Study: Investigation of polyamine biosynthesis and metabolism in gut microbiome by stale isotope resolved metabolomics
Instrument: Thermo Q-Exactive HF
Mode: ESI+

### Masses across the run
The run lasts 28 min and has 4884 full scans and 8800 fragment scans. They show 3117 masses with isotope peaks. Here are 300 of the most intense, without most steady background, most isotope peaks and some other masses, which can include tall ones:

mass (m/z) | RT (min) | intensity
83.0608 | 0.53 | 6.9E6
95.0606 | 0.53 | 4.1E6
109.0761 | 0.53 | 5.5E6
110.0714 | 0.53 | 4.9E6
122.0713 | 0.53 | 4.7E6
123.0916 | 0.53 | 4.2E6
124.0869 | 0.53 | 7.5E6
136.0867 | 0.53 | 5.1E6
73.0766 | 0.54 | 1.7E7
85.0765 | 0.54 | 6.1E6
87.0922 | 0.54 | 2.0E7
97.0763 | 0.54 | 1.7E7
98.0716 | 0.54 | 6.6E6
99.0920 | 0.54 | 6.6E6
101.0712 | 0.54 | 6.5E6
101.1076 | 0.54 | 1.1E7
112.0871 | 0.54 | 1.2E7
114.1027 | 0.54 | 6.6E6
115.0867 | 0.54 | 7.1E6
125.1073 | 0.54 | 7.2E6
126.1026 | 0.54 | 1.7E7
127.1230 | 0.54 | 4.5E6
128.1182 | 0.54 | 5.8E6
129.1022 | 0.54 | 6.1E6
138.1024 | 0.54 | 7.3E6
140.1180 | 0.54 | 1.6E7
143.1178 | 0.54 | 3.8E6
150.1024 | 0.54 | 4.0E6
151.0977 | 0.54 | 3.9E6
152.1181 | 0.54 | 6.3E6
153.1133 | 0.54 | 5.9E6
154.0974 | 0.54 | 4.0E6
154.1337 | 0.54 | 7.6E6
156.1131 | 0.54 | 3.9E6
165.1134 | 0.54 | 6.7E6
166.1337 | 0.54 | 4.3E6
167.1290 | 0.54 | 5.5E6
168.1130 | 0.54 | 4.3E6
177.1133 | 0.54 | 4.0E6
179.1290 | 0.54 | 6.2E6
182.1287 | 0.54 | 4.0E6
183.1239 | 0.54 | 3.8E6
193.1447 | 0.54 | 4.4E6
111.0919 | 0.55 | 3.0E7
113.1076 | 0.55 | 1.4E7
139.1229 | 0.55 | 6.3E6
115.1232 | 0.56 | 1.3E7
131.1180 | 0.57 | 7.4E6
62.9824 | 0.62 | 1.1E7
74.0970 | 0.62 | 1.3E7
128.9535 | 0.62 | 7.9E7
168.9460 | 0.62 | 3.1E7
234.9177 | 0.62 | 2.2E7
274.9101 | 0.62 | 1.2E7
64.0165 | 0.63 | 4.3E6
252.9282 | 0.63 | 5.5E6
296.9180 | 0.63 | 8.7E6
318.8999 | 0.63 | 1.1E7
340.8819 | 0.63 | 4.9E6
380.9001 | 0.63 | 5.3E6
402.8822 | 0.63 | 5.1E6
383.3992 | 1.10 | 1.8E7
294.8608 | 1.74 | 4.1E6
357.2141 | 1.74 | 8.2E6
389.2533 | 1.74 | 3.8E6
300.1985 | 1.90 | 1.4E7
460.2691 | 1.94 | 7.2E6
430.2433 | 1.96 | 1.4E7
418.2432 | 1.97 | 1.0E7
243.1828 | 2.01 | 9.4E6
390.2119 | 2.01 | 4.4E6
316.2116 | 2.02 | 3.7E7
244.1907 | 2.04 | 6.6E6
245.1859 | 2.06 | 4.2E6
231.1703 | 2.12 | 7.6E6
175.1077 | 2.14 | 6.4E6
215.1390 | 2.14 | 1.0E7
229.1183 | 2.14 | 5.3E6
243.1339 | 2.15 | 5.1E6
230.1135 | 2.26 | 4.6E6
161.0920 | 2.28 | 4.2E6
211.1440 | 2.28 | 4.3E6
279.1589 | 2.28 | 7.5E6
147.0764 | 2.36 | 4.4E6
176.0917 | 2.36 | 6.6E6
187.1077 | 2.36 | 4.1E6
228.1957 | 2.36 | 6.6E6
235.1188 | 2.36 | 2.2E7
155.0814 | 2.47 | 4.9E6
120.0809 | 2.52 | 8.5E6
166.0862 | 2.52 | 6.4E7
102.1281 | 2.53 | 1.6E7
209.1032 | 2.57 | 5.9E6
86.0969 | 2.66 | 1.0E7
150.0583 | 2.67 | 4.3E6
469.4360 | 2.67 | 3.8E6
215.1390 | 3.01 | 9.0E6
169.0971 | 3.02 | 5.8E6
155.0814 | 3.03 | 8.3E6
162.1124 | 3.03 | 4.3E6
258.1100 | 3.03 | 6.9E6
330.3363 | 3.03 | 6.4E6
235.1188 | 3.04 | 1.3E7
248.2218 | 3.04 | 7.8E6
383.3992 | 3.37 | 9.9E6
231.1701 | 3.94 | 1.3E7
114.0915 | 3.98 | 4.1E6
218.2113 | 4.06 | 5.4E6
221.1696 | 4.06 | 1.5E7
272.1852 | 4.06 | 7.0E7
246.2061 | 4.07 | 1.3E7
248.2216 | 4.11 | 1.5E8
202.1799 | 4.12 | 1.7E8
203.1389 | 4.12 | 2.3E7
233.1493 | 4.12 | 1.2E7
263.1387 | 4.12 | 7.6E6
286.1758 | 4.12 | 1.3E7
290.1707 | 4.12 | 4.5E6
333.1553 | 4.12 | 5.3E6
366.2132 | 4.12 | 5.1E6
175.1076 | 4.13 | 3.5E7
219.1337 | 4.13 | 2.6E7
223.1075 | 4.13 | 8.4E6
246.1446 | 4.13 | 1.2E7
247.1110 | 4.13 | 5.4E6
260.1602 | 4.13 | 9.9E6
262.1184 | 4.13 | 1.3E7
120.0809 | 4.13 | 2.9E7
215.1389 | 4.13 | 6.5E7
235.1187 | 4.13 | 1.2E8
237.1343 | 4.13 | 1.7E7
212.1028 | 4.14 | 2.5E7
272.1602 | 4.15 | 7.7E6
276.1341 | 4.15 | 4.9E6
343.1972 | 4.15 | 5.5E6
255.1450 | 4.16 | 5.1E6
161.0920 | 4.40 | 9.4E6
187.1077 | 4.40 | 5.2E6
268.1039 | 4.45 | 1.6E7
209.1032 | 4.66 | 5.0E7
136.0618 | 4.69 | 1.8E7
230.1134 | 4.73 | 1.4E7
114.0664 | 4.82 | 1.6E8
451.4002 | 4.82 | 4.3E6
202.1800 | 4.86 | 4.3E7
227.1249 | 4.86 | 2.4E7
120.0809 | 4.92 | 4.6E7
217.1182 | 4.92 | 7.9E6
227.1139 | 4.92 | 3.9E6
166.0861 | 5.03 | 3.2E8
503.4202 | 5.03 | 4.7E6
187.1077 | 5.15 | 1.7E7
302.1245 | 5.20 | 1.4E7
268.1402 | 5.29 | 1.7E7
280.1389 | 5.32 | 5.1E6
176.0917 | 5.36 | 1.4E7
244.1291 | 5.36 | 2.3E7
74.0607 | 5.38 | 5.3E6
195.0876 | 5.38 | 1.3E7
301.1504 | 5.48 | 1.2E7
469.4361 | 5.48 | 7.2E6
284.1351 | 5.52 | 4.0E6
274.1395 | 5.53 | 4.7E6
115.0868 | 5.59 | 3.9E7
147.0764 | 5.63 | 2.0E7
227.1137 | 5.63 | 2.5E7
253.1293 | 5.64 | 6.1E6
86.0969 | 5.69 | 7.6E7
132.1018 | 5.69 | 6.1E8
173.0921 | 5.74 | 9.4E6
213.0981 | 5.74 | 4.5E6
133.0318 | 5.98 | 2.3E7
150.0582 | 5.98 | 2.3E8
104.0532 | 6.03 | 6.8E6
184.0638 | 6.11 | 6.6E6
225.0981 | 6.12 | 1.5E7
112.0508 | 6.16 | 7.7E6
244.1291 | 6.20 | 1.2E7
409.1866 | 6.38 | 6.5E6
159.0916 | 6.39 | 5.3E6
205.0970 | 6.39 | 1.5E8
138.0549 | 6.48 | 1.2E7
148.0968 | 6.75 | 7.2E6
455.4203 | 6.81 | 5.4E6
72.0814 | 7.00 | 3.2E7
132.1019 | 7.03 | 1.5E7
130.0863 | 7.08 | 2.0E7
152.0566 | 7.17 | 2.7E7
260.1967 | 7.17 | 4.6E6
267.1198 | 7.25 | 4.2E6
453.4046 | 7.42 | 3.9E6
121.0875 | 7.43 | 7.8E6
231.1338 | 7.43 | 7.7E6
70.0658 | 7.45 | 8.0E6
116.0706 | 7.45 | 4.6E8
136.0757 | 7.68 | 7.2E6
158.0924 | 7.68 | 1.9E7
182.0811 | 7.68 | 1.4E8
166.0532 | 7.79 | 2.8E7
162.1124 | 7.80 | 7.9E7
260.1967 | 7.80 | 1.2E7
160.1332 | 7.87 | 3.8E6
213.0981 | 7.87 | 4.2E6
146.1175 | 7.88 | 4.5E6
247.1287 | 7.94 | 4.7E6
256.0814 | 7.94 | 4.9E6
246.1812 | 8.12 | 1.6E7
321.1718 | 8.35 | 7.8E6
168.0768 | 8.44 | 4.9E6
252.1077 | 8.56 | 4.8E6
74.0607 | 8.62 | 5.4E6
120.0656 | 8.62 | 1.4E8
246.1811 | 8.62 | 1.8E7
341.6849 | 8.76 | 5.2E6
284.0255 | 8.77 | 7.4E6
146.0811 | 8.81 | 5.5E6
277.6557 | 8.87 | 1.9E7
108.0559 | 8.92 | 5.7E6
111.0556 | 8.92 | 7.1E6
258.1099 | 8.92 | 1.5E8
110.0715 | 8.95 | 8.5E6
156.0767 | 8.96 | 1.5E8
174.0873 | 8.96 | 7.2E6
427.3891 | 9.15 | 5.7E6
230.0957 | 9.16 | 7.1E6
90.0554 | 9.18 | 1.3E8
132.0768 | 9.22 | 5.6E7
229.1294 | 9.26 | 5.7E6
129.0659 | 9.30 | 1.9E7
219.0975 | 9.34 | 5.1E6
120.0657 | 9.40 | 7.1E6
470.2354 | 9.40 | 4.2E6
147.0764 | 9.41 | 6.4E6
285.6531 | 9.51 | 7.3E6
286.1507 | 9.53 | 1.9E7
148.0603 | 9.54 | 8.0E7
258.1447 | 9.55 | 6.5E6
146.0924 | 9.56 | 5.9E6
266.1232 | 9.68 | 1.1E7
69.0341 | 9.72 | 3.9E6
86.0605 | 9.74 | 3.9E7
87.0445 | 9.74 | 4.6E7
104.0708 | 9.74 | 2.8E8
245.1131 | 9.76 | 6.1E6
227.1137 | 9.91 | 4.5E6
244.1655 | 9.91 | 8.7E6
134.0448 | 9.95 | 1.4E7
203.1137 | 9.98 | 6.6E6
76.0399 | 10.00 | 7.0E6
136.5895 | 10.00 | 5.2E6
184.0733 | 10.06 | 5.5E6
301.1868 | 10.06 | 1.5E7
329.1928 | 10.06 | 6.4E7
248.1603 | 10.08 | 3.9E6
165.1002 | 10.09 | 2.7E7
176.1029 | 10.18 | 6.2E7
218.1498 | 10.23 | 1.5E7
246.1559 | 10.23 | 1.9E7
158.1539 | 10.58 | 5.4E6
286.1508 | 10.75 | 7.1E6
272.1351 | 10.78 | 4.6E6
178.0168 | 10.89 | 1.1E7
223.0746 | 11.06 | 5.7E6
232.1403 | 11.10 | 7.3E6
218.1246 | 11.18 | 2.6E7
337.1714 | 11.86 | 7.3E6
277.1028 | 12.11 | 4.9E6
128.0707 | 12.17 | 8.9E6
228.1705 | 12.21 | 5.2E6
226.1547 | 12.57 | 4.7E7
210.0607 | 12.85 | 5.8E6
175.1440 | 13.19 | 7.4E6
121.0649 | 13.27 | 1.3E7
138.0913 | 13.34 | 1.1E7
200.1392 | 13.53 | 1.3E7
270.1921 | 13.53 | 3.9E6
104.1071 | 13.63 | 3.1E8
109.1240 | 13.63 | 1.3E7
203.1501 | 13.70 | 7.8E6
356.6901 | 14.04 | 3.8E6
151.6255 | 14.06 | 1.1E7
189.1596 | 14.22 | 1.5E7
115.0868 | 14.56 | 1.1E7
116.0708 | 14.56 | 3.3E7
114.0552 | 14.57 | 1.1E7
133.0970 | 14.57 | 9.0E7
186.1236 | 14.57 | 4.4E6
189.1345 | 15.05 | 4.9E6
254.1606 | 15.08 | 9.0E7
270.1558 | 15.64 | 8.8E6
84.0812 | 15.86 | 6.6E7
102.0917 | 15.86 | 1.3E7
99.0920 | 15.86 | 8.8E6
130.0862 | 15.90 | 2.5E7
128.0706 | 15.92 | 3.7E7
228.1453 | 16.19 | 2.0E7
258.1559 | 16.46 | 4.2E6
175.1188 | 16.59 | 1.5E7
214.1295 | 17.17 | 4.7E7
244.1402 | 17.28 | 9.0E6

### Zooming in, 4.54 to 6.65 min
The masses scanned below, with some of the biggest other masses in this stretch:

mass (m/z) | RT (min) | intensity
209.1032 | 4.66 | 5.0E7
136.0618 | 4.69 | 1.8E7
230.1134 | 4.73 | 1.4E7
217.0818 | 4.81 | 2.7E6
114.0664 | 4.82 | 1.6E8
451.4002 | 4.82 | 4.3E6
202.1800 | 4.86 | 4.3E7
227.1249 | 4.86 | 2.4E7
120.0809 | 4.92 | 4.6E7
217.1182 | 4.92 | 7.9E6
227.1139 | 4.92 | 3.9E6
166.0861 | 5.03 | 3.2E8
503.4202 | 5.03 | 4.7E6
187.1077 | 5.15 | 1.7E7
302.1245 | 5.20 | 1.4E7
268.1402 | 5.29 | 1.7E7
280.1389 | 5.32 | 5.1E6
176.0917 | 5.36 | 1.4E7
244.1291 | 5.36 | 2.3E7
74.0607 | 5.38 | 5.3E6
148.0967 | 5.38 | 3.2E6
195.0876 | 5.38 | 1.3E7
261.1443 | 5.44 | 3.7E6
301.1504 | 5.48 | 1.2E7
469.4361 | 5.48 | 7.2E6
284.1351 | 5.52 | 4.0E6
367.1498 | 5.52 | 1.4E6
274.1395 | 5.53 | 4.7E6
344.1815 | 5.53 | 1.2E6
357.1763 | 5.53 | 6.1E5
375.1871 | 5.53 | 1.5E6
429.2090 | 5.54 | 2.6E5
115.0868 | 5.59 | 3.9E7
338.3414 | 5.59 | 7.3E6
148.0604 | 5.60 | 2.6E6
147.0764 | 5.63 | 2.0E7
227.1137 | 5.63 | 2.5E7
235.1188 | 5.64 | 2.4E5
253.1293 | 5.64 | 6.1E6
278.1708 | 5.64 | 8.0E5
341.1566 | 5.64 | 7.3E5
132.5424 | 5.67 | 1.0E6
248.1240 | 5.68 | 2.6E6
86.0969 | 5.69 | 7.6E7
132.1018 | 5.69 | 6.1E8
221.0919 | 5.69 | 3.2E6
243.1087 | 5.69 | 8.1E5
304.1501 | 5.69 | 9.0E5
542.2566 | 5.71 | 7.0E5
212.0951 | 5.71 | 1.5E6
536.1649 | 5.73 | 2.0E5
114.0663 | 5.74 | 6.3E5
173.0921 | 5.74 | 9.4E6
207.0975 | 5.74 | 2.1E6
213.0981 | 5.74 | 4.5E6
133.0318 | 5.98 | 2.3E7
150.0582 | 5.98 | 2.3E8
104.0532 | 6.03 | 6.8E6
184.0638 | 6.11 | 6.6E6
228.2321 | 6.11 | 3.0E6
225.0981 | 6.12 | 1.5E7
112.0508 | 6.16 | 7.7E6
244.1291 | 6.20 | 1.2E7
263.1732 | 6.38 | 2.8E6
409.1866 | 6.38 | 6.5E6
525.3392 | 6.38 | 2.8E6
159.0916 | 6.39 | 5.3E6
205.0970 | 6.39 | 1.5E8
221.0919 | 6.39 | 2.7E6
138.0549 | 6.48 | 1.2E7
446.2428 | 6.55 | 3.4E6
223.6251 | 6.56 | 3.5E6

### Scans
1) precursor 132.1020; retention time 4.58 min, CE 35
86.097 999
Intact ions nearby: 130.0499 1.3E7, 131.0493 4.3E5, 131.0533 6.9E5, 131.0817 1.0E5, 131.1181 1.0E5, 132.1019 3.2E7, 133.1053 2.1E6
Ion C6H14NO2+, likely [M+H]+ of C6H13NO2; structure open.
Annotated peaks:
86.097 C5H12N+
Candidates for C6H13NO2 [M+H]+, with the chance of each:
2-(propylamino)propanoic acid, CCCNC(C)C(=O)O: 10%
Leucine, CC(C)CC(N)C(=O)O: 9%
something else: 81%

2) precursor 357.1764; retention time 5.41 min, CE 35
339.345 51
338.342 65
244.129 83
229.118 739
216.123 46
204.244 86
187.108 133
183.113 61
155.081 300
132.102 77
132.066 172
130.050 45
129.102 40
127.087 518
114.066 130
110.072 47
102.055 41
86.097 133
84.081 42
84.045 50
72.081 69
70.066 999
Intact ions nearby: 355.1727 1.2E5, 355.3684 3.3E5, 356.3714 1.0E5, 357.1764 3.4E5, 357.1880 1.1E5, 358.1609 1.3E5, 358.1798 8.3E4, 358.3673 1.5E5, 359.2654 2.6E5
Best ion formula, uncertain: C15H25N4O6+.
Annotated peaks:
70.066 C4H8N+
72.081 C4H10N+
84.045 C4H6NO+
84.081 C5H10N+
86.097 C5H12N+
102.055 C4H8NO2+
110.072 C5H8N3+
114.066 C4H8N3O+
127.087 C6H11N2O+
129.102 C6H13N2O+
130.050 C5H8NO3+
132.066 C5H10NO3+
132.102 C6H14NO2+
155.081 C7H11N2O2+
183.113 C9H15N2O2+
187.108 C8H15N2O3+
216.123 C10H18NO4+
229.118 C10H17N2O4+
244.129 C10H18N3O4+

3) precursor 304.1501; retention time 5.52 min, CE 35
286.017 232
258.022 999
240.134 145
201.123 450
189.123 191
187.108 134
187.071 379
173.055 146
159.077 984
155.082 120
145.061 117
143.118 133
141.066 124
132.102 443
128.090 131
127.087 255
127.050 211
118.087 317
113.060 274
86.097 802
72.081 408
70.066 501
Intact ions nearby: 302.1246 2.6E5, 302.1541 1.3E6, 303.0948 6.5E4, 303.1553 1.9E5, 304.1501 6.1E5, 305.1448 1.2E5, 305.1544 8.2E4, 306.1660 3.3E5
Ion C12H22N3O6+, likely [M+H]+ of C12H21N3O6; structure open.
Annotated peaks:
70.066 C4H8N+
72.081 C4H10N+
86.097 C5H12N+
113.060 C6H9O2+
118.087 C5H12NO2+
127.050 C5H7N2O2+
127.087 C6H11N2O+
132.102 C6H14NO2+
141.066 C6H9N2O2+
143.118 C7H15N2O+
145.061 C5H9N2O3+
155.082 C7H11N2O2+
159.077 C6H11N2O3+
173.055 C6H9N2O4+
187.071 C7H11N2O4+
187.108 C8H15N2O3+
189.123 C8H17N2O3+
201.123 C9H17N2O3+
240.134 C11H18N3O3+

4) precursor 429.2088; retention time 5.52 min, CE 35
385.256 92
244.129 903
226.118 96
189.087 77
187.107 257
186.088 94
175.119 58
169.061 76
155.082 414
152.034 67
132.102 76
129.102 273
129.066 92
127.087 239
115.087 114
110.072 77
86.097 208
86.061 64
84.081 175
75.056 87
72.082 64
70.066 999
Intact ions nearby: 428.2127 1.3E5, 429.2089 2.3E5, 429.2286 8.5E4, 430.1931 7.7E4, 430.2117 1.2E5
Small ions: 169.061 C7H9N2O3+, 155.082 C7H11N2O2+, 132.102 C6H14NO2+, 129.102 C6H13N2O+, 129.066 C5H9N2O2+, 127.087 C6H11N2O+, 115.087 C5H11N2O+, 110.072 C5H8N3+, 86.097 C5H12N+, 86.061 C4H8NO+, 84.081 C5H10N+, 75.056 C2H7N2O+, 70.066 C4H8N+.

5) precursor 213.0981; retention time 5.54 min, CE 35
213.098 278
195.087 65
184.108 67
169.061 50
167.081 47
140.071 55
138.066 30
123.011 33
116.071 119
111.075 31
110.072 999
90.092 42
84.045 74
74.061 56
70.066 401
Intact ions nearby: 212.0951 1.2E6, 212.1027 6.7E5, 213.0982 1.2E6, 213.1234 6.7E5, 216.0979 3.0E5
Composition C8H13N4O3+; not identified further. A better scan would help confirm this.
Annotated peaks:
70.066 C4H8N+
74.061 C3H8NO+
84.045 C4H6NO+
110.072 C5H8N3+
116.071 C5H10NO2+
140.071 C7H10NO2+
169.061 C7H9N2O3+
195.087 C8H11N4O2+
213.098 precursor

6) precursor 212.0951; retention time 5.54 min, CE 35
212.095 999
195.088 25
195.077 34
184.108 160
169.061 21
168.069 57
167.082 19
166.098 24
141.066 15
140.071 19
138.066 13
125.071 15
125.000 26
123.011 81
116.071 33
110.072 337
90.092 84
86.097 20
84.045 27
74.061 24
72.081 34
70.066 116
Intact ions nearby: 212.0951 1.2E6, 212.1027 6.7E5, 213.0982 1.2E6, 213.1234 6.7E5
Small ions: 110.072 C5H8N3+, 90.092 C4H12NO+, 86.097 C5H12N+, 74.061 C3H8NO+, 72.081 C4H10N+, 70.066 C4H8N+.

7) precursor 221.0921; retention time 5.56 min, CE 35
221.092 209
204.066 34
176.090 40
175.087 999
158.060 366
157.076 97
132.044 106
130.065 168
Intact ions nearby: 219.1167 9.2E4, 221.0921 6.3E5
Tentatively Oxindolylalanine, NC(CC1C(=O)Nc2ccccc21)C(=O)O (C11H12N2O3, [M+H]+).
Annotated peaks:
130.065 C9H8N+
132.044 C8H6NO+
157.076 C10H9N2+
158.060 C10H8NO+
175.087 C10H11N2O+
221.092 precursor
Candidates for C11H12N2O3 [M+H]+, with the chance of each:
Oxindolylalanine, NC(CC1C(=O)Nc2ccccc21)C(=O)O: 64%
O=C(O)C1CC2c3ccccc3NOC2N1: 4%
2-(3-amino-2-oxo-3,4-dihydro-1H-quinolin-4-yl)acetic acid, NC1C(=O)Nc2ccccc2C1CC(=O)O: 4%
O=C(O)C1CC2(O)c3ccccc3NC2N1: 3%
something else: 25%

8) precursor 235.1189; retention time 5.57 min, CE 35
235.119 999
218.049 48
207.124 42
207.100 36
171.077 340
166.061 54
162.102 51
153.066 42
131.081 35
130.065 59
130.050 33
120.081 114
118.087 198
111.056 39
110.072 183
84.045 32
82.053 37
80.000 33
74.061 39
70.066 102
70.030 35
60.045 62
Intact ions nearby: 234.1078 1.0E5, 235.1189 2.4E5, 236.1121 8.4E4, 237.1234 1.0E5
Best ion formula, uncertain: C11H15N4O2+.
Annotated peaks:
60.045 C2H6NO+
70.030 C3H4NO+
70.066 C4H8N+
74.061 C3H8NO+
84.045 C4H6NO+
110.072 C5H8N3+
111.056 C5H7N2O+
118.087 C5H12NO2+
120.081 C8H10N+
130.065 C9H8N+
131.081 C5H11N2O2+
153.066 C7H9N2O2+
162.102 C9H12N3+
166.061 C7H8N3O2+
207.100 C10H13N3O2+•
207.124 C10H15N4O+
235.119 precursor

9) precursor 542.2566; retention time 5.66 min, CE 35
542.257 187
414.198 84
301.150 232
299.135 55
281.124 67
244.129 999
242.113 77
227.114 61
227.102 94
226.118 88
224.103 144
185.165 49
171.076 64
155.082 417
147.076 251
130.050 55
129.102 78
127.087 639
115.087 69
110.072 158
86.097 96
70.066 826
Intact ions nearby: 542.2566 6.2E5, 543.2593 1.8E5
Ion C22H36N7O9+, likely [M+H]+ of C22H35N7O9; structure open. A better scan would help confirm this.
Annotated peaks:
70.066 C4H8N+
86.097 C5H12N+
110.072 C5H8N3+
115.087 C5H11N2O+
127.087 C6H11N2O+
129.102 C6H13N2O+
130.050 C5H8NO3+
147.076 C5H11N2O3+
155.082 C7H11N2O2+
171.076 C7H11N2O3+
185.165 C10H21N2O+
224.103 C10H14N3O3+
226.118 C10H16N3O3+
227.102 C10H15N2O4+
244.129 C10H18N3O4+
299.135 C11H23O9+
542.257 precursor

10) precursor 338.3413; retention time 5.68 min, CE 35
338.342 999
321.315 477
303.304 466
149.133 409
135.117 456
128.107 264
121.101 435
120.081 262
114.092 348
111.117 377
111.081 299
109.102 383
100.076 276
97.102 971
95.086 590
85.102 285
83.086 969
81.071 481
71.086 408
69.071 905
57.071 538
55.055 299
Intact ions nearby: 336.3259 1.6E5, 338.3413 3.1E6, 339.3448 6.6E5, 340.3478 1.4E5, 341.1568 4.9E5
Ion C22H44NO+, likely [M+H]+ of C22H43NO; structure open. Class: Fatty Acyls.
Annotated peaks:
55.055 C4H7+
57.071 C4H9+
69.071 C5H9+
71.086 C5H11+
81.071 C6H9+
83.086 C6H11+
85.102 C6H13+
95.086 C7H11+
97.102 C7H13+
100.076 C5H10NO+
109.102 C8H13+
111.081 C7H11O+
111.117 C8H15+
114.092 C6H12NO+
121.101 C9H13+
128.107 C7H14NO+
135.117 C10H15+
149.133 C11H17+
303.304 C22H39+
321.315 C22H41O+
338.342 precursor

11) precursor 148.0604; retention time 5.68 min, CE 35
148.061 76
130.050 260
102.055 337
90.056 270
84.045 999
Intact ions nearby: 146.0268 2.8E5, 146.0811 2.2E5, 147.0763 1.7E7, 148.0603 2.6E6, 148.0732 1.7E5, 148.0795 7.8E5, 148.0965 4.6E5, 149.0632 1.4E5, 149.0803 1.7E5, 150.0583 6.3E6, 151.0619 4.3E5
[M+H]+ of C5H9NO4, probably glutamic acid, NC(CCC(=O)O)C(=O)O. Class: Carboxylic acids and derivatives.
Annotated peaks:
84.045 C4H6NO+
90.056 C3H8NO2+
102.055 C4H8NO2+
130.050 C5H8NO3+
148.061 precursor
Candidates for C5H9NO4 [M+H]+, with the chance of each:
glutamic acid, NC(CCC(=O)O)C(=O)O: 75%
something else: 25%

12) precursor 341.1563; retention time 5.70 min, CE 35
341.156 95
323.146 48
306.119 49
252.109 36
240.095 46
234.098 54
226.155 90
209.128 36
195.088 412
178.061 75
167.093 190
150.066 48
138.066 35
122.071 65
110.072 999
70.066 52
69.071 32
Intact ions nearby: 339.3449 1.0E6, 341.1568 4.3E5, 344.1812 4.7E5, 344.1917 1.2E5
Ion C13H21N6O5+, likely [M+H]+ of C13H20N6O5; structure open.
Annotated peaks:
70.066 C4H8N+
110.072 C5H8N3+
122.071 C6H8N3+
150.066 C7H8N3O+
178.061 C8H8N3O2+
195.088 C8H11N4O2+
226.155 C11H20N3O2+
234.098 C10H12N5O2+
323.146 C13H19N6O4+
341.156 precursor
Candidates for C13H20N6O5 [M+H]+, with the chance of each:
CC(NC(=O)CNC(=O)C(N)Cc1cnc[nH]1)C(=O)NCC(=O)O (in silico): 20%
something else: 80%

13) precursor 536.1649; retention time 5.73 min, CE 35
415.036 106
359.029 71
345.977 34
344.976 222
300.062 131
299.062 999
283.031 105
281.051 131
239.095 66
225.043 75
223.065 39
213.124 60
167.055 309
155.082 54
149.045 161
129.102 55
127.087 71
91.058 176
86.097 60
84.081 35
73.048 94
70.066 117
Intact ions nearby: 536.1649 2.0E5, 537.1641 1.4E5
Small ions: 155.082 C7H11N2O2+, 149.045 C5H9O5+, 129.102 C6H13N2O+, 127.087 C6H11N2O+, 86.097 C5H12N+.

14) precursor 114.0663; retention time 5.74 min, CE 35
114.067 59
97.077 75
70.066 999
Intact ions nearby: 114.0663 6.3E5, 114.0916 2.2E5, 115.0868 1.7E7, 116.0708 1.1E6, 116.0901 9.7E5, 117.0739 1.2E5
Ion C4H8N3O+, likely [M+H]+ of C4H7N3O; structure open.

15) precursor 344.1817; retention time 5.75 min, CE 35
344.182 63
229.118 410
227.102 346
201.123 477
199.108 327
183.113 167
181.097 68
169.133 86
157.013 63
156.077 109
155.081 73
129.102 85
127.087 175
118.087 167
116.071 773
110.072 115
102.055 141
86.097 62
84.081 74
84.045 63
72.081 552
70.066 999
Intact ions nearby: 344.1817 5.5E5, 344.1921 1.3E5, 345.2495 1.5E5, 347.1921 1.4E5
Ion C15H26N3O6+, likely [M+H]+ of C15H25N3O6; structure open.
Annotated peaks:
70.066 C4H8N+
72.081 C4H10N+
84.045 C4H6NO+
84.081 C5H10N+
86.097 C5H12N+
102.055 C4H8NO2+
110.072 C5H8N3+
116.071 C5H10NO2+
118.087 C5H12NO2+
127.087 C6H11N2O+
129.102 C6H13N2O+
155.081 C7H11N2O2+
156.077 C6H10N3O2+
157.013 C6H5O5+
169.133 C9H17N2O+
181.097 C9H13N2O2+
183.113 C9H15N2O2+
199.108 C9H15N2O3+
201.123 C9H17N2O3+
227.102 C10H15N2O4+
229.118 C10H17N2O4+
344.182 precursor

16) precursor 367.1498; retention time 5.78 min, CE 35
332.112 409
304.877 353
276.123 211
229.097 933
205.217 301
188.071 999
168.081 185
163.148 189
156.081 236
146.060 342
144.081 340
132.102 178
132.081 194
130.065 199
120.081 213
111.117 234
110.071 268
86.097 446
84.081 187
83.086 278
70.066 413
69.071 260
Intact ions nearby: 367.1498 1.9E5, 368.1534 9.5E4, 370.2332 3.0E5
Small ions: 163.148 C12H19+, 156.081 C11H10N+, 146.060 C9H8NO+, 144.081 C10H10N+, 132.102 C6H14NO2+, 132.081 C9H10N+, 130.065 C9H8N+, 120.081 C8H10N+, 111.117 C8H15+, 110.071 C5H8N3+, 86.097 C5H12N+, 84.081 C5H10N+, 83.086 C6H11+, 70.066 C4H8N+.

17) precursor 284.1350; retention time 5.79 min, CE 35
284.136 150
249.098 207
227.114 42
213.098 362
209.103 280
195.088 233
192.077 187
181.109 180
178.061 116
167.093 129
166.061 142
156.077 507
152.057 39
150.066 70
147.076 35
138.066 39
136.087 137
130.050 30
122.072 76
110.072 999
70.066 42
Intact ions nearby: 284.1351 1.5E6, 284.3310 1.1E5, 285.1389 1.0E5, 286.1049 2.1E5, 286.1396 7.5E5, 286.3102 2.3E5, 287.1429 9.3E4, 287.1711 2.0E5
[M+H]+ of C11H17N5O4; a weak lead is CC(N)C(=O)NC(Cc1cnc[nH]1)C(=O)NCC(=O)O or something close to it.
Annotated peaks:
70.066 C4H8N+
110.072 C5H8N3+
122.072 C6H8N3+
136.087 C7H10N3+
150.066 C7H8N3O+
156.077 C6H10N3O2+
166.061 C7H8N3O2+
167.093 C7H11N4O+
178.061 C8H8N3O2+
181.109 C8H13N4O+
192.077 C9H10N3O2+
195.088 C8H11N4O2+
209.103 C9H13N4O2+
213.098 C8H13N4O3+
227.114 C9H15N4O3+
249.098 C11H13N4O3+
284.136 precursor

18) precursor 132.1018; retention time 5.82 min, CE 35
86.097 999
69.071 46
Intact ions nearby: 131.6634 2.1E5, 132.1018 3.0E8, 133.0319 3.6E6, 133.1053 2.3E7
[M+H]+ of C6H13NO2; a weak lead is Leucine, CC(C)CC(N)C(=O)O or something close to it.
Annotated peaks:
69.071 C5H9+
86.097 C5H12N+

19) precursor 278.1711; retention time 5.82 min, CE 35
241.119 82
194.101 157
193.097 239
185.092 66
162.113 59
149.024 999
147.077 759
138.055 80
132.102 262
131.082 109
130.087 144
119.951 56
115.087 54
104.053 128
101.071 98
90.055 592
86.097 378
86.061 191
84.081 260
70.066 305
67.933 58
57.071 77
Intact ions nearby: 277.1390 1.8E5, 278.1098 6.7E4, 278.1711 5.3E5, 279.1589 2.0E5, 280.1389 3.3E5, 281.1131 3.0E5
[M+NH4]+ of C11H20N2O5; a weak lead is Leu-Glu, CC(C)CC(N)C(=O)NC(CCC(=O)O)C(=O)O or something close to it. Another ion of the same compound would help confirm this.
Annotated peaks:
57.071 C4H9+
70.066 C4H8N+
84.081 C5H10N+
86.061 C4H8NO+
86.097 C5H12N+
90.055 C3H8NO2+
101.071 C4H9N2O+
115.087 C5H11N2O+
130.087 C6H12NO2+
131.082 C5H11N2O2+
132.102 C6H14NO2+
138.055 C7H8NO2+
147.077 C5H11N2O3+
149.024 C8H5O3+
162.113 C7H16NO3+
185.092 C8H13N2O3+
193.097 C10H13N2O2+

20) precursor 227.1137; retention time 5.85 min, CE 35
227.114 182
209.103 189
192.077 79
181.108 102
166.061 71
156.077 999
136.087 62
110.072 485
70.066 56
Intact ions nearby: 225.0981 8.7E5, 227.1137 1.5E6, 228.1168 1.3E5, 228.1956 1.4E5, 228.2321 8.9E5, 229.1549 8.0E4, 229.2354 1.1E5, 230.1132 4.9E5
[M+H]+ of C9H14N4O3; a weak lead is Alanylhistidine, CC(N)C(=O)NC(Cc1cnc[nH]1)C(=O)O or something close to it.
Annotated peaks:
70.066 C4H8N+
110.072 C5H8N3+
136.087 C7H10N3+
156.077 C6H10N3O2+
166.061 C7H8N3O2+
181.108 C8H13N4O+
192.077 C9H10N3O2+
209.103 C9H13N4O2+
227.114 precursor

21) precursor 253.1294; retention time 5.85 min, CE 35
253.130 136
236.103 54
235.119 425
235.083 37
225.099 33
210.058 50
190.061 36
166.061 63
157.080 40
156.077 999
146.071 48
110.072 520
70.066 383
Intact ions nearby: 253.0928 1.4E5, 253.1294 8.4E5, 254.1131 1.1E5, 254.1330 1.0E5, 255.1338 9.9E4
Likely Pro-His, O=C(O)C(Cc1cnc[nH]1)NC(=O)C1CCCN1 or a close isomer (C11H16N4O3, [M+H]+).
Annotated peaks:
70.066 C4H8N+
110.072 C5H8N3+
146.071 C8H8N3+
156.077 C6H10N3O2+
166.061 C7H8N3O2+
235.119 C11H15N4O2+
236.103 C11H14N3O3+
253.130 precursor

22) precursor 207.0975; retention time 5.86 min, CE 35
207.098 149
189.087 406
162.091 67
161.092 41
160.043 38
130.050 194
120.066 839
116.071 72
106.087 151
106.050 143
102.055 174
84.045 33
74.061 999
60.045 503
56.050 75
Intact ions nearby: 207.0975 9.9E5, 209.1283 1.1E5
Likely Serinylthreonine, CC(O)C(NC(=O)C(N)CO)C(=O)O or a close isomer (C7H14N2O5, [M+H]+).
Annotated peaks:
56.050 C3H6N+
60.045 C2H6NO+
74.061 C3H8NO+
102.055 C4H8NO2+
106.050 C3H8NO3+
106.087 C4H12NO2+
116.071 C5H10NO2+
120.066 C4H10NO3+
130.050 C5H8NO3+
161.092 C6H13N2O3+
189.087 C7H13N2O4+
207.098 precursor

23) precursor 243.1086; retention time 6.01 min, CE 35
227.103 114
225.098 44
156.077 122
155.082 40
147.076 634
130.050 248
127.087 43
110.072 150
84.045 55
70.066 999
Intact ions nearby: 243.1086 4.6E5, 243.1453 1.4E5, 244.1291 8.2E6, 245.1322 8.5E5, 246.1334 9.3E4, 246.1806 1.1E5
Composition C9H15N4O4+; not identified further.
Annotated peaks:
70.066 C4H8N+
84.045 C4H6NO+
110.072 C5H8N3+
127.087 C6H11N2O+
130.050 C5H8NO3+
147.076 C5H11N2O3+
155.082 C7H11N2O2+
156.077 C6H10N3O2+
225.098 C9H13N4O3+

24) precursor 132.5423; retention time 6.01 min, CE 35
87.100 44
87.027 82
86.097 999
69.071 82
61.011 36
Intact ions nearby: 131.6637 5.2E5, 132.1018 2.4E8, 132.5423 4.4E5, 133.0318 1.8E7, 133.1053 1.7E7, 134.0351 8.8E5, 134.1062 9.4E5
Unassigned. The spectrum may be mixed.

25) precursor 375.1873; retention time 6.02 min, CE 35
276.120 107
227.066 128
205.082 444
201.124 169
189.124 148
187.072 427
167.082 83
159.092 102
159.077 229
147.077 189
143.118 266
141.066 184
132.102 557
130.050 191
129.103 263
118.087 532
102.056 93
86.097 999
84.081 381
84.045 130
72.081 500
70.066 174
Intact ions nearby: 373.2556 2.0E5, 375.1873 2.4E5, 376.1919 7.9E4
Ion C15H27N4O7+, likely [M+H]+ of C15H26N4O7; structure open.
Annotated peaks:
70.066 C4H8N+
72.081 C4H10N+
84.045 C4H6NO+
84.081 C5H10N+
86.097 C5H12N+
102.056 C4H8NO2+
118.087 C5H12NO2+
129.103 C6H13N2O+
130.050 C5H8NO3+
132.102 C6H14NO2+
141.066 C6H9N2O2+
143.118 C7H15N2O+
147.077 C5H11N2O3+
159.077 C6H11N2O3+
159.092 C10H11N2+
167.082 C8H11N2O2+
187.072 C7H11N2O4+
189.124 C8H17N2O3+
201.124 C9H17N2O3+
205.082 C7H13N2O5+
227.066 C9H11N2O5+
276.120 C10H18N3O6+

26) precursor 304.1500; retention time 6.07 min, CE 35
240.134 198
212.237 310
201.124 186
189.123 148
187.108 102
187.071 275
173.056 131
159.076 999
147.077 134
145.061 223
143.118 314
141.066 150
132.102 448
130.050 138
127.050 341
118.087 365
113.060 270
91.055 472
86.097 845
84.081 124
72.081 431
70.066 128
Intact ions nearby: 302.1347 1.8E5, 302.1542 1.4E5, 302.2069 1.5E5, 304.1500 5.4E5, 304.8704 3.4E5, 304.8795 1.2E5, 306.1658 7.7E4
Ion C12H22N3O6+, likely [M+H]+ of C12H21N3O6; structure open.
Annotated peaks:
70.066 C4H8N+
72.081 C4H10N+
84.081 C5H10N+
86.097 C5H12N+
91.055 C7H7+
113.060 C6H9O2+
118.087 C5H12NO2+
127.050 C5H7N2O2+
130.050 C5H8NO3+
132.102 C6H14NO2+
141.066 C6H9N2O2+
143.118 C7H15N2O+
145.061 C5H9N2O3+
147.077 C5H11N2O3+
159.076 C6H11N2O3+
173.056 C6H9N2O4+
187.071 C7H11N2O4+
187.108 C8H15N2O3+
189.123 C8H17N2O3+
201.124 C9H17N2O3+
240.134 C11H18N3O3+

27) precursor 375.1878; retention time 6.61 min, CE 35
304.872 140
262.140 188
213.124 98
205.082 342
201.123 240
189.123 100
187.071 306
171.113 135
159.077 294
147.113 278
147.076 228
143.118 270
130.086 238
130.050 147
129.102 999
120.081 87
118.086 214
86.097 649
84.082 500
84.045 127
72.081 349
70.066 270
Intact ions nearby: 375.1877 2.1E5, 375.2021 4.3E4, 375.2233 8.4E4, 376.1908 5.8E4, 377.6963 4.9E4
Ion C15H27N4O7+, likely [M+H]+ of C15H26N4O7; structure open.
Annotated peaks:
70.066 C4H8N+
72.081 C4H10N+
84.045 C4H6NO+
84.082 C5H10N+
86.097 C5H12N+
118.086 C5H12NO2+
120.081 C8H10N+
129.102 C6H13N2O+
130.050 C5H8NO3+
130.086 C6H12NO2+
143.118 C7H15N2O+
147.076 C5H11N2O3+
147.113 C6H15N2O2+
159.077 C6H11N2O3+
171.113 C8H15N2O2+
187.071 C7H11N2O4+
189.123 C8H17N2O3+
201.123 C9H17N2O3+
205.082 C7H13N2O5+
213.124 C10H17N2O3+
262.140 C10H20N3O5+

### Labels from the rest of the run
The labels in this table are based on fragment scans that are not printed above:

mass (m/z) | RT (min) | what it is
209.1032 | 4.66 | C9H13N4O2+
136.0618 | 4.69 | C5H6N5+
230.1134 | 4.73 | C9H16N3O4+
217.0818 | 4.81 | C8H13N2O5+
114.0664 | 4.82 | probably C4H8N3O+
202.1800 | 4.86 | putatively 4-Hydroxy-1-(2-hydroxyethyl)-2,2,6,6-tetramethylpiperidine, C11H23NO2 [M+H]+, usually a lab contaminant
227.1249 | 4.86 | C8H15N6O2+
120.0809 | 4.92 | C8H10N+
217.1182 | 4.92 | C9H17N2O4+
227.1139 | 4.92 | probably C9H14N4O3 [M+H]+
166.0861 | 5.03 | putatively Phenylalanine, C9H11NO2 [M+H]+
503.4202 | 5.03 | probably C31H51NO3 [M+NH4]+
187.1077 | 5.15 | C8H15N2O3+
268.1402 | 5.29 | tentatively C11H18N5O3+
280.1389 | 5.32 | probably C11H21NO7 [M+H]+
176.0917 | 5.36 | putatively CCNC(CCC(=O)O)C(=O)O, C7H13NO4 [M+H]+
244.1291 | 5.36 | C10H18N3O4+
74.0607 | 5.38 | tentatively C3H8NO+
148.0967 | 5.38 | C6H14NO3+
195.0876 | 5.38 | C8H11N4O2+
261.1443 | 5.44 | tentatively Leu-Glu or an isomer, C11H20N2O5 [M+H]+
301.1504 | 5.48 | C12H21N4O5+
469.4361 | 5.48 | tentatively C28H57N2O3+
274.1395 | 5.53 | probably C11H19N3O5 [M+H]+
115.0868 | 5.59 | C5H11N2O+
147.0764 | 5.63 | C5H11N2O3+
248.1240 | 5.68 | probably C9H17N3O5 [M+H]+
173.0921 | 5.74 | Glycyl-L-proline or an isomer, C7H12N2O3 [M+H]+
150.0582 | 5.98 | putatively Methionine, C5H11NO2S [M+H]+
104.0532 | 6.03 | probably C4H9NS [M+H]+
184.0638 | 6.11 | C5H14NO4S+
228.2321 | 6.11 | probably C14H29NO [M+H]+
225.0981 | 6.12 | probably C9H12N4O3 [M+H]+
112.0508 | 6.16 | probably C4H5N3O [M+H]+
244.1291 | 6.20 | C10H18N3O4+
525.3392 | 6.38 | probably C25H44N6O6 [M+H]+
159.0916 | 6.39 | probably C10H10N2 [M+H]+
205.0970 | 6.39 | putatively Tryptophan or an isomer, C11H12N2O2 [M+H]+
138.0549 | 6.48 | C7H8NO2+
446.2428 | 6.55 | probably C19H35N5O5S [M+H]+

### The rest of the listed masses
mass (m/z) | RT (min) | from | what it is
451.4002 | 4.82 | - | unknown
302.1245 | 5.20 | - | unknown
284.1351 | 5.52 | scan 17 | tentatively CC(N)C(=O)NC(Cc1cnc[nH]1)C(=O)NCC(=O)O or an isomer, C11H17N5O4 [M+H]+
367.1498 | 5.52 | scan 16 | unknown
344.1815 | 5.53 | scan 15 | probably C15H25N3O6 [M+H]+
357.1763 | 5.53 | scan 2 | tentatively C15H25N4O6+
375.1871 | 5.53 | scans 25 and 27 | probably C15H26N4O7 [M+H]+
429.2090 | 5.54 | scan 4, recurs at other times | unknown (perhaps background, or a peak's tail)
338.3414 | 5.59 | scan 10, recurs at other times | probably C22H43NO [M+H]+ (perhaps background, or a peak's tail)
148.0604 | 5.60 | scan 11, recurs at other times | likely glutamic acid, C5H9NO4 [M+H]+ (perhaps background, or a peak's tail)
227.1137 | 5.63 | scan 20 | tentatively Alanylhistidine or an isomer, C9H14N4O3 [M+H]+
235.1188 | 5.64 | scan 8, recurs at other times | tentatively C11H15N4O2+ (perhaps background, or a peak's tail)
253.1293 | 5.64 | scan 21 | likely Pro-His or an isomer, C11H16N4O3 [M+H]+
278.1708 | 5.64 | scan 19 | tentatively Leu-Glu or an isomer, C11H20N2O5 [M+NH4]+
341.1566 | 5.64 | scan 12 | probably C13H20N6O5 [M+H]+
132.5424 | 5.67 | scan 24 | unknown
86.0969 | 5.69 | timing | probably an in-source fragment of the molecule that gives 132.1018 (tentatively Leucine or an isomer)
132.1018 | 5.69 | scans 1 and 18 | tentatively Leucine or an isomer, C6H13NO2 [M+H]+
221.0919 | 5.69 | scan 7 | tentatively Oxindolylalanine, C11H12N2O3 [M+H]+
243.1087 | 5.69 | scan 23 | C9H15N4O4+
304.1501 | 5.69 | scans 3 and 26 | probably C12H21N3O6 [M+H]+
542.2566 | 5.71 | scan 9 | probably C22H35N7O9 [M+H]+
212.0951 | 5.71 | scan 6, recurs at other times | unknown (perhaps background, or a peak's tail)
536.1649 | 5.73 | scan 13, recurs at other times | unknown (perhaps background, or a peak's tail)
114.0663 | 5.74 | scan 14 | probably C4H7N3O [M+H]+
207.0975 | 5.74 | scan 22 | likely Serinylthreonine or an isomer, C7H14N2O5 [M+H]+
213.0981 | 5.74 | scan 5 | probably C8H13N4O3+
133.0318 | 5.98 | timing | probably [M+H-NH3]+ of the molecule that gives 150.0582 (putatively Methionine)
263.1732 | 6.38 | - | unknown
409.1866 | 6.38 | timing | probably [2M+H]+ of the molecule that gives 205.0970 (putatively Tryptophan or an isomer)
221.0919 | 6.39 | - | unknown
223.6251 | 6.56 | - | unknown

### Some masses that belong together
- At 5.69 min, 2 masses probably come from one molecule, tentatively Leucine or an isomer (C6H13NO2): 132.1018 [M+H]+ and 86.0969 fragment.
- At 5.98 min, 2 masses probably come from one molecule, putatively Methionine (C5H11NO2S): 150.0582 [M+H]+ and 133.0318 [M+H-NH3]+.
- At 6.39 min, 2 masses probably come from one molecule, putatively Tryptophan or an isomer (C11H12N2O2): 205.0970 [M+H]+ and 409.1866 [2M+H]+.